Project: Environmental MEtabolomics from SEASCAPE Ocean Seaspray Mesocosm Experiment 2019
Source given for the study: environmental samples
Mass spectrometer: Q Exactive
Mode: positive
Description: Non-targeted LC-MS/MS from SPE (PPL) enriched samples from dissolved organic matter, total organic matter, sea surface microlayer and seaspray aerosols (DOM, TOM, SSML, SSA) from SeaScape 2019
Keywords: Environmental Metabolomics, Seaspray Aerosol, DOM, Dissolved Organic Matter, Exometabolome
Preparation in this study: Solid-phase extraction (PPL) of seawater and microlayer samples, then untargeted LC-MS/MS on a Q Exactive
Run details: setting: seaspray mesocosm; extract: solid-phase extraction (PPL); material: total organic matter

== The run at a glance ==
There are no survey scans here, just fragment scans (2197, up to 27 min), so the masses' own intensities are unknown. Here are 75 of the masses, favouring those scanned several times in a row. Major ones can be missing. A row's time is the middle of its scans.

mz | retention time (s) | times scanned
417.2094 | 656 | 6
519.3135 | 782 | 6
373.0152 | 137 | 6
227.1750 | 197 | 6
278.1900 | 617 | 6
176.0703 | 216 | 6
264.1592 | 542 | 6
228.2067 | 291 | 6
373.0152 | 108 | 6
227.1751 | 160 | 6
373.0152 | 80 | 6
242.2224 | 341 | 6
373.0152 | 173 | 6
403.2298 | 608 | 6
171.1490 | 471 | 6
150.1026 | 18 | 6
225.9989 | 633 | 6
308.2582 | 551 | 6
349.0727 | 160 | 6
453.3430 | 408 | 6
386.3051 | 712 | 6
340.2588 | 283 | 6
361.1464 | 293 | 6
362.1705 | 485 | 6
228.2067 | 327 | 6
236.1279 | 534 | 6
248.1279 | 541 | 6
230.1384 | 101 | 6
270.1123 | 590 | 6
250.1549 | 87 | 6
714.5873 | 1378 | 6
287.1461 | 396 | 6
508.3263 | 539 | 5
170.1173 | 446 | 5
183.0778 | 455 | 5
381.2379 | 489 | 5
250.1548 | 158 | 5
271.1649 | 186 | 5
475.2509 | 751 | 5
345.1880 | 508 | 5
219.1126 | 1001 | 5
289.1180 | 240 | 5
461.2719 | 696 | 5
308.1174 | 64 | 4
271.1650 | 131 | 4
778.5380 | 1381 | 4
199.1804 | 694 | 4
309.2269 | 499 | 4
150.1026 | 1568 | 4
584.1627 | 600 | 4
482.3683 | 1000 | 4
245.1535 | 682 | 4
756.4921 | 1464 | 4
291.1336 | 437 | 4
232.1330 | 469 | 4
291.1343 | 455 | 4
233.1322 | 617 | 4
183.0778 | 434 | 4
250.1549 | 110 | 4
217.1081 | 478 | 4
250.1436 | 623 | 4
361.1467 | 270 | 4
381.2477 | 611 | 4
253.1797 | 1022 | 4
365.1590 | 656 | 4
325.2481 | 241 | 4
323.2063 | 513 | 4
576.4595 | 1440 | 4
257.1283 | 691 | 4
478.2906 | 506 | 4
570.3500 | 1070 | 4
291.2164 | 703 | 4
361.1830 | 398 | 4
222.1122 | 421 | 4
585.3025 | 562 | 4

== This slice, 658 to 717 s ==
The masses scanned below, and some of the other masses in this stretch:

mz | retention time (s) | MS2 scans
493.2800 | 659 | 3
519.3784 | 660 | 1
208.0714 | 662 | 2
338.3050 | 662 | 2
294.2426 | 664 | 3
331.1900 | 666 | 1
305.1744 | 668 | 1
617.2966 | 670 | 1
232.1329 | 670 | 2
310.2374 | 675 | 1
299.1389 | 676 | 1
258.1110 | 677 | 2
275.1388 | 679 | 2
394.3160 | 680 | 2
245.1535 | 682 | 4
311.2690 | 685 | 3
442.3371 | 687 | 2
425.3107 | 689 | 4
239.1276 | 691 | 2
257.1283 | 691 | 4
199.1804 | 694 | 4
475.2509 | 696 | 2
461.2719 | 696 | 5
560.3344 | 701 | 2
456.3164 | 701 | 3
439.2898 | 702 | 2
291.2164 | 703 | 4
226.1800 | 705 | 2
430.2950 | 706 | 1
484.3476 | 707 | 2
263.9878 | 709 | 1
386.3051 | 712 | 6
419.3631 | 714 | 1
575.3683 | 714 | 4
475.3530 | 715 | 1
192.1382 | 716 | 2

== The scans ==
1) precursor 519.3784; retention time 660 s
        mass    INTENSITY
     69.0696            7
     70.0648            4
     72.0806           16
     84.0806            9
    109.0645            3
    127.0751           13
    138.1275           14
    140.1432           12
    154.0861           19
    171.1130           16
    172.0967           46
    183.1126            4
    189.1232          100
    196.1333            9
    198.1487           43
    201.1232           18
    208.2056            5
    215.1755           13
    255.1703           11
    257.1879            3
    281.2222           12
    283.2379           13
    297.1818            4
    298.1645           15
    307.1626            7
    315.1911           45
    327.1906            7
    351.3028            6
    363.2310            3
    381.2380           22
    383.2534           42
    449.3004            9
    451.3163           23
Likely formula C30H50N2O5 ([M+H]+, ion C30H51N2O5+). Estimated probability 0.82.
Assigned peaks:
  m/z 69.0696 C5H9+
  m/z 70.0648 C4H8N+
  m/z 72.0806 C4H10N+
  m/z 84.0806 C5H10N+
  m/z 127.0751 C7H11O2+
  m/z 138.1275 C9H16N+
  m/z 140.1432 C9H18N+
  m/z 154.0861 C8H12NO2+
  m/z 171.1130 C8H15N2O2+
  m/z 172.0967 C8H14NO3+
  m/z 183.1126 C9H15N2O2+
  m/z 189.1232 C8H17N2O3+
  m/z 196.1333 C11H18NO2+
  m/z 198.1487 C11H20NO2+
  m/z 201.1232 C9H17N2O3+
  m/z 208.2056 C14H26N+
  m/z 215.1755 C11H23N2O2+
  m/z 255.1703 C13H23N2O3+
  m/z 281.2222 C16H29N2O2+
  m/z 283.2379 C16H31N2O2+
  m/z 298.1645 C15H24NO5+
  m/z 315.1911 C15H27N2O5+
  m/z 327.1906 C16H27N2O5+
  m/z 381.2380 C20H33N2O5+
  m/z 383.2534 C20H35N2O5+
  m/z 449.3004 C25H41N2O5+
  m/z 451.3163 C25H43N2O5+

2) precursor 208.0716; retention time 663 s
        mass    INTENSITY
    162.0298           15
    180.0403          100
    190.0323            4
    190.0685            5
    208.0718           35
Likely formula C9H9N3O3 ([M+H]+, ion C9H10N3O3+). Estimated probability 0.98.
Assigned peaks:
  m/z 162.0298 C7H4N3O2+
  m/z 180.0403 C7H6N3O3+
  m/z 208.0718 C9H10N3O3+ precursor

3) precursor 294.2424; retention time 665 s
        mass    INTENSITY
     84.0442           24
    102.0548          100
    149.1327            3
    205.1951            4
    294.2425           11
Likely formula C18H31NO2 ([M+H]+, ion C18H32NO2+). Estimated probability 0.84.
Candidates for C18H31NO2 [M+H]+, with the chance of each:
  0.20 CC(C)=CCCC(C)=CCCC(C)=CCNCCC(=O)O (in silico)
  0.04 COC(=O)CNCC=C(C)CCC=C(C)CCC=C(C)C
  0.76 not listed
Assigned peaks:
  m/z 84.0442 C4H6NO+
  m/z 102.0548 C4H8NO2+
  m/z 294.2425 C18H32NO2+ precursor

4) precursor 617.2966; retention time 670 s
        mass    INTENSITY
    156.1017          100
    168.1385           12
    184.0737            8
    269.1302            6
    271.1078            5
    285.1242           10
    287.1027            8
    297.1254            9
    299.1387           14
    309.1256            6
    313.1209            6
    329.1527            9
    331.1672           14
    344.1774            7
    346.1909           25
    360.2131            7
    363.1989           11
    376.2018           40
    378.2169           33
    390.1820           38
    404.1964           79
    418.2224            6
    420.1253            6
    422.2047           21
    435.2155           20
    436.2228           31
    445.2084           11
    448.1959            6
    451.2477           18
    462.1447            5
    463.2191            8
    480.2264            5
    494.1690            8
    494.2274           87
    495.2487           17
Low-mass fragments fit 168.1385 C10H18NO+, 156.1017 C8H14NO2+.

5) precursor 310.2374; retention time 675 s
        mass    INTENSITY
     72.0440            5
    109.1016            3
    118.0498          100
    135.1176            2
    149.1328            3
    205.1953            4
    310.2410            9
Likely formula C18H31NO3 ([M+H]+, ion C18H32NO3+). Estimated probability 0.76.
Candidates for C18H31NO3 [M+H]+, with the chance of each:
  0.17 CC(C)=CCCC(C)=CCCC(C)=CCNC(CO)C(=O)O (in silico)
  0.83 not listed
Assigned peaks:
  m/z 72.0440 C3H6NO+
  m/z 118.0498 C4H8NO3+
  m/z 310.2410 C18H32NO3+ precursor

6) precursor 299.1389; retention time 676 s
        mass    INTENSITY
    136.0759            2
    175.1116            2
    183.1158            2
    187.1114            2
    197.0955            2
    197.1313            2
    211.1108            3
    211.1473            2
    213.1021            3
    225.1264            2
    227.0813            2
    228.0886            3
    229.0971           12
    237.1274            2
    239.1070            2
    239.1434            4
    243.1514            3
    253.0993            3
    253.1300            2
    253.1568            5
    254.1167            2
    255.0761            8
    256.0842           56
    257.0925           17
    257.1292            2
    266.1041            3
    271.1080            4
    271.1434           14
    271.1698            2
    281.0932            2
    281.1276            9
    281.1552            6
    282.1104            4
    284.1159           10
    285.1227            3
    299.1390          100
Likely formula C17H18N2O3 ([M+H]+, ion C17H19N2O3+). Estimated probability 0.95.
Candidates for C17H18N2O3 [M+H]+, with the chance of each:
  0.13 CCCC1=CCNC2=C1C(=O)c1c(C)cc(=O)n(C)c1C2=O
  0.08 CCCc1cc(=O)[nH]c2c(O)c3c(cc12)c(C)cc(=O)n3C
  0.79 not listed
Assigned peaks:
  m/z 211.1108 C15H15O+
  m/z 213.1021 C13H13N2O+
  m/z 229.0971 C13H13N2O2+
  m/z 254.1167 C16H16NO2+
  m/z 255.0761 C14H11N2O3+
  m/z 256.0842 C14H12N2O3+•
  m/z 257.0925 C14H13N2O3+
  m/z 271.1080 C15H15N2O3+
  m/z 271.1434 C16H19N2O2+
  m/z 281.1276 C17H17N2O2+
  m/z 284.1159 C16H16N2O3+•
  m/z 285.1227 C16H17N2O3+
  m/z 299.1390 C17H19N2O3+ precursor

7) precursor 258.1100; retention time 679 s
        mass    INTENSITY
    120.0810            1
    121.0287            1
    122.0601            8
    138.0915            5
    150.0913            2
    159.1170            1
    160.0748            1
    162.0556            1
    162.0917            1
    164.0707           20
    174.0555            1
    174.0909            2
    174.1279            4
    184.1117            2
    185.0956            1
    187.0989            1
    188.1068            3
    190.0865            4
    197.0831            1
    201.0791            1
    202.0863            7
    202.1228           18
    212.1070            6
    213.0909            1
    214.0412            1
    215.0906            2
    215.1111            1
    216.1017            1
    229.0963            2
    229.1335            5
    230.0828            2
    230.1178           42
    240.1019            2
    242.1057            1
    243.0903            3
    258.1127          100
Ion formula probably C15H16NO3+. Estimated probability 0.63.
Assigned peaks:
  m/z 122.0601 C7H8NO+
  m/z 138.0915 C8H12NO+
  m/z 150.0913 C9H12NO+
  m/z 164.0707 C9H10NO2+
  m/z 174.0909 C11H12NO+
  m/z 174.1279 C12H16N+
  m/z 184.1117 C13H14N+
  m/z 188.1068 C12H14NO+
  m/z 190.0865 C11H12NO2+
  m/z 202.0863 C12H12NO2+
  m/z 202.1228 C13H16NO+
  m/z 212.1070 C14H14NO+
  m/z 230.1178 C14H16NO2+
  m/z 240.1019 C15H14NO2+
  m/z 258.1127 C15H16NO3+ precursor

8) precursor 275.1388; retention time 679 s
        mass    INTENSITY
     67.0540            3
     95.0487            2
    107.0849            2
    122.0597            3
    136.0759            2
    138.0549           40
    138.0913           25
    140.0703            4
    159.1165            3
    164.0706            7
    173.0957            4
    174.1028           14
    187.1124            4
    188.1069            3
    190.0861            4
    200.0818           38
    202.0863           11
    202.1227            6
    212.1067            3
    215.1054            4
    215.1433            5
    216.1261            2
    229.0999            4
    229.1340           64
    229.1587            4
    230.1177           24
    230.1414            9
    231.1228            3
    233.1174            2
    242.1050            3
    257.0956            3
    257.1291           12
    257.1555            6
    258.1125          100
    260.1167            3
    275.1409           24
Composition C15H19N2O3+; not identified further. Estimated probability 0.98.
Assigned peaks:
  m/z 138.0549 C7H8NO2+
  m/z 138.0913 C8H12NO+
  m/z 140.0703 C7H10NO2+
  m/z 164.0706 C9H10NO2+
  m/z 173.0957 C12H13O+
  m/z 190.0861 C11H12NO2+
  m/z 202.1227 C13H16NO+
  m/z 229.1340 C14H17N2O+
  m/z 230.1177 C14H16NO2+
  m/z 257.1291 C15H17N2O2+
  m/z 258.1125 C15H16NO3+
  m/z 275.1409 C15H19N2O3+ precursor

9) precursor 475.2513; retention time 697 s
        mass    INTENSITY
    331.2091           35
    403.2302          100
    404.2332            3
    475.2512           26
Likely formula C21H40O10 ([M+Na]+, ion C21H40NaO10+). Estimated probability 0.84. Class: Carboxylic acids and derivatives.
Assigned peaks:
  m/z 331.2091 C15H32NaO6+
  m/z 403.2302 C18H36NaO8+
  m/z 475.2512 C21H40NaO10+ precursor

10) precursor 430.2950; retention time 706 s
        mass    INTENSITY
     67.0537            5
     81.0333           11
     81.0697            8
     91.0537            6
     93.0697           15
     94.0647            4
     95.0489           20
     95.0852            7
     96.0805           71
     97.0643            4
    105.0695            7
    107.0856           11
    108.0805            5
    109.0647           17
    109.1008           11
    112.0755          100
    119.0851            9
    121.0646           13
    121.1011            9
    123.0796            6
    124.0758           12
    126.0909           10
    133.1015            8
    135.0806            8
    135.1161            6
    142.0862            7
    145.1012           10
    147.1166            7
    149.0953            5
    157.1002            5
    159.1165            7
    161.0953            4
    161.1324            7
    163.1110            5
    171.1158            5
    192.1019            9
Composition C26H40NO4+; not identified further. Estimated probability 1.00.
Assigned peaks:
  m/z 67.0537 C5H7+
  m/z 81.0333 C5H5O+
  m/z 81.0697 C6H9+
  m/z 91.0537 C7H7+
  m/z 93.0697 C7H9+
  m/z 94.0647 C6H8N+
  m/z 95.0489 C6H7O+
  m/z 95.0852 C7H11+
  m/z 96.0805 C6H10N+
  m/z 97.0643 C6H9O+
  m/z 105.0695 C8H9+
  m/z 107.0856 C8H11+
  m/z 108.0805 C7H10N+
  m/z 109.0647 C7H9O+
  m/z 109.1008 C8H13+
  m/z 112.0755 C6H10NO+
  m/z 119.0851 C9H11+
  m/z 121.0646 C8H9O+
  m/z 121.1011 C9H13+
  m/z 123.0796 C8H11O+
  m/z 124.0758 C7H10NO+
  m/z 126.0909 C7H12NO+
  m/z 133.1015 C10H13+
  m/z 135.0806 C9H11O+
  m/z 135.1161 C10H15+
  m/z 142.0862 C7H12NO2+
  m/z 145.1012 C11H13+
  m/z 147.1166 C11H15+
  m/z 149.0953 C10H13O+
  m/z 157.1002 C12H13+
  m/z 159.1165 C12H15+
  m/z 161.0953 C11H13O+
  m/z 161.1324 C12H17+
  m/z 163.1110 C11H15O+
  m/z 171.1158 C13H15+
  m/z 192.1019 C11H14NO2+

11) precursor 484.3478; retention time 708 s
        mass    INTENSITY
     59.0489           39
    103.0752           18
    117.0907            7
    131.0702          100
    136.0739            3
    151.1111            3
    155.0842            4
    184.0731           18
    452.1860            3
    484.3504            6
Likely formula C23H46O9 ([M+NH4]+, ion C23H50NO9+). Estimated probability 0.91.
Assigned peaks:
  m/z 59.0489 C3H7O+
  m/z 103.0752 C5H11O2+
  m/z 117.0907 C6H13O2+
  m/z 131.0702 C6H11O3+
  m/z 484.3504 C23H50NO9+ precursor

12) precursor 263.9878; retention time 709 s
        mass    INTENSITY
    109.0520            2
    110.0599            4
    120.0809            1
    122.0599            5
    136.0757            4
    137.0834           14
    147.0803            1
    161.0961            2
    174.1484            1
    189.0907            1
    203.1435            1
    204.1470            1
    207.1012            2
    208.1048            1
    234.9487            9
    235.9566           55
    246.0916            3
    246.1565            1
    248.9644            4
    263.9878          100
Candidate ion formulas, none certain: C12H7ClNO2S+, score 0.09. Mass differences fit C2H4 to 235.9566.

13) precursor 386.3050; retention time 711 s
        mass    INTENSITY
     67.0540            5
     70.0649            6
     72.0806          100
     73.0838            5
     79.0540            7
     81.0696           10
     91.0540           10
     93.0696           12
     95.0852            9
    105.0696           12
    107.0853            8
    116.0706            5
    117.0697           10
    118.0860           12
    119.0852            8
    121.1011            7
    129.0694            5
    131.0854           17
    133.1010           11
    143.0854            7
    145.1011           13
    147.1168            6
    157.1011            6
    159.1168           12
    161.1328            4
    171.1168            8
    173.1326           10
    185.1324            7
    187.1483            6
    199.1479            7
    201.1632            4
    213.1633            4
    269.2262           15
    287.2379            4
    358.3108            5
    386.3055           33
Composition C25H40NO2+; not identified further. Estimated probability 0.96.
Assigned peaks:
  m/z 67.0540 C5H7+
  m/z 70.0649 C4H8N+
  m/z 72.0806 C4H10N+
  m/z 79.0540 C6H7+
  m/z 81.0696 C6H9+
  m/z 91.0540 C7H7+
  m/z 93.0696 C7H9+
  m/z 95.0852 C7H11+
  m/z 105.0696 C8H9+
  m/z 107.0853 C8H11+
  m/z 116.0706 C5H10NO2+
  m/z 117.0697 C9H9+
  m/z 118.0860 C5H12NO2+
  m/z 119.0852 C9H11+
  m/z 121.1011 C9H13+
  m/z 129.0694 C10H9+
  m/z 131.0854 C10H11+
  m/z 133.1010 C10H13+
  m/z 143.0854 C11H11+
  m/z 145.1011 C11H13+
  m/z 147.1168 C11H15+
  m/z 157.1011 C12H13+
  m/z 159.1168 C12H15+
  m/z 161.1328 C12H17+
  m/z 171.1168 C13H15+
  m/z 173.1326 C13H17+
  m/z 185.1324 C14H17+
  m/z 187.1483 C14H19+
  m/z 199.1479 C15H19+
  m/z 213.1633 C16H21+
  m/z 269.2262 C20H29+
  m/z 358.3108 C24H40NO+
  m/z 386.3055 C25H40NO2+ precursor

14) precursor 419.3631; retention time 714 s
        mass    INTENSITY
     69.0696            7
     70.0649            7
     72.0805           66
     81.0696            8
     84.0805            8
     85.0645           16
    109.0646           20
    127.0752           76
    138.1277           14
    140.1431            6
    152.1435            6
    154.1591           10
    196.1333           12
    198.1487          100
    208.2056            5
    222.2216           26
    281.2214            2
Candidate ion formulas, none certain: C26H47N2O2+, score 0.76. Top candidate: [M+H]+ of C26H46N2O2. Assuming C26H47N2O2+: assigned product ions: 222.2216 C15H28N+, 208.2056 C14H26N+, 198.1487 C11H20NO2+, 196.1333 C11H18NO2+, 154.1591 C10H20N+, 152.1435 C10H18N+, 140.1431 C9H18N+, 138.1277 C9H16N+, 127.0752 C7H11O2+, 109.0646 C7H9O+, 85.0645 C5H9O+, 84.0805 C5H10N+, 81.0696 C6H9+, 72.0805 C4H10N+, 70.0649 C4H8N+, 69.0696 C5H9+.

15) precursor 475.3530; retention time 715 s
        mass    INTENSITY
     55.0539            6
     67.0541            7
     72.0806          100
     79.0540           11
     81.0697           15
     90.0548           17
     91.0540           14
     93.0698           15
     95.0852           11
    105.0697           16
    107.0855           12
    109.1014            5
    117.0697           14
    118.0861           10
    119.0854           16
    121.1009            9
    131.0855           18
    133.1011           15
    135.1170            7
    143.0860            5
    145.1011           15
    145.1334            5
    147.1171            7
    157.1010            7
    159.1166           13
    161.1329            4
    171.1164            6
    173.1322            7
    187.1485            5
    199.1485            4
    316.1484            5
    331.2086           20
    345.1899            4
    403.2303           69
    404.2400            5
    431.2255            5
Ion formula probably C28H47N2O4+. Estimated probability 0.65.
Assigned peaks:
  m/z 55.0539 C4H7+
  m/z 67.0541 C5H7+
  m/z 72.0806 C4H10N+
  m/z 79.0540 C6H7+
  m/z 81.0697 C6H9+
  m/z 90.0548 C3H8NO2+
  m/z 91.0540 C7H7+
  m/z 93.0698 C7H9+
  m/z 95.0852 C7H11+
  m/z 105.0697 C8H9+
  m/z 107.0855 C8H11+
  m/z 109.1014 C8H13+
  m/z 117.0697 C9H9+
  m/z 118.0861 C5H12NO2+
  m/z 119.0854 C9H11+
  m/z 121.1009 C9H13+
  m/z 131.0855 C10H11+
  m/z 133.1011 C10H13+
  m/z 135.1170 C10H15+
  m/z 143.0860 C11H11+
  m/z 145.1011 C11H13+
  m/z 145.1334 C7H17N2O+
  m/z 147.1171 C11H15+
  m/z 157.1010 C12H13+
  m/z 159.1166 C12H15+
  m/z 161.1329 C12H17+
  m/z 171.1164 C13H15+
  m/z 173.1322 C13H17+
  m/z 187.1485 C14H19+
  m/z 199.1485 C15H19+

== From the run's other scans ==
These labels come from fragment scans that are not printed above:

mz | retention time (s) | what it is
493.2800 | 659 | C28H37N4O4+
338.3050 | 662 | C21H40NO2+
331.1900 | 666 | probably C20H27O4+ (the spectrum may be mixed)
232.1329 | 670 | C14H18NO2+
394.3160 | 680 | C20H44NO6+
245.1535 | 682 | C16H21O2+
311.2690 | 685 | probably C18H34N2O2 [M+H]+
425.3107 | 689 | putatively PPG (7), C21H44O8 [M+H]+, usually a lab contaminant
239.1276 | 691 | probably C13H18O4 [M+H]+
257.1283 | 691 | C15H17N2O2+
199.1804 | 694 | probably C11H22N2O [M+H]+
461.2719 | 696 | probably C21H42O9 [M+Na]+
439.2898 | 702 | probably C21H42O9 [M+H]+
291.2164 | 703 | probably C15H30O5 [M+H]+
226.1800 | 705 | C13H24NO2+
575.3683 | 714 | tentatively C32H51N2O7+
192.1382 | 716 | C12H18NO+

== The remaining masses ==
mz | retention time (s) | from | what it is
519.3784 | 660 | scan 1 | probably C30H50N2O5 [M+H]+
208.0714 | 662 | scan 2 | probably C9H9N3O3 [M+H]+
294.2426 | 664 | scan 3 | probably C18H31NO2 [M+H]+
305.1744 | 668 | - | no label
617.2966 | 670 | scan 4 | no label
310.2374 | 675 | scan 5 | probably C18H31NO3 [M+H]+
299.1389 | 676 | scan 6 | probably C17H18N2O3 [M+H]+
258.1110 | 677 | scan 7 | tentatively C15H16NO3+
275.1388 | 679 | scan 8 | C15H19N2O3+
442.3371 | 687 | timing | probably [M+NH4]+ of the molecule that gives 425.3107 (putatively PPG (7)), usually a lab contaminant
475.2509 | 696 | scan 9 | probably C21H40O10 [M+Na]+
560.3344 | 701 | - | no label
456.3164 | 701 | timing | probably [M+NH4]+ of the molecule that gives 439.2898 (C21H42O9)
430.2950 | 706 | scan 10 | C26H40NO4+
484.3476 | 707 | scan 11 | probably C23H46O9 [M+NH4]+
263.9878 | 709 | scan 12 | no label
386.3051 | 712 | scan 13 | C25H40NO2+
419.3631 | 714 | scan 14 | no label
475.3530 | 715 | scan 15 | tentatively C28H47N2O4+

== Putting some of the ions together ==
- At 689 s, 2 masses probably come from one molecule, putatively PPG (7) (C21H44O8), usually a lab contaminant: 425.3107 [M+H]+ and 442.3371 [M+NH4]+.
- At 702 s, 2 masses probably come from one molecule, C21H42O9: 439.2898 [M+H]+ and 456.3164 [M+NH4]+.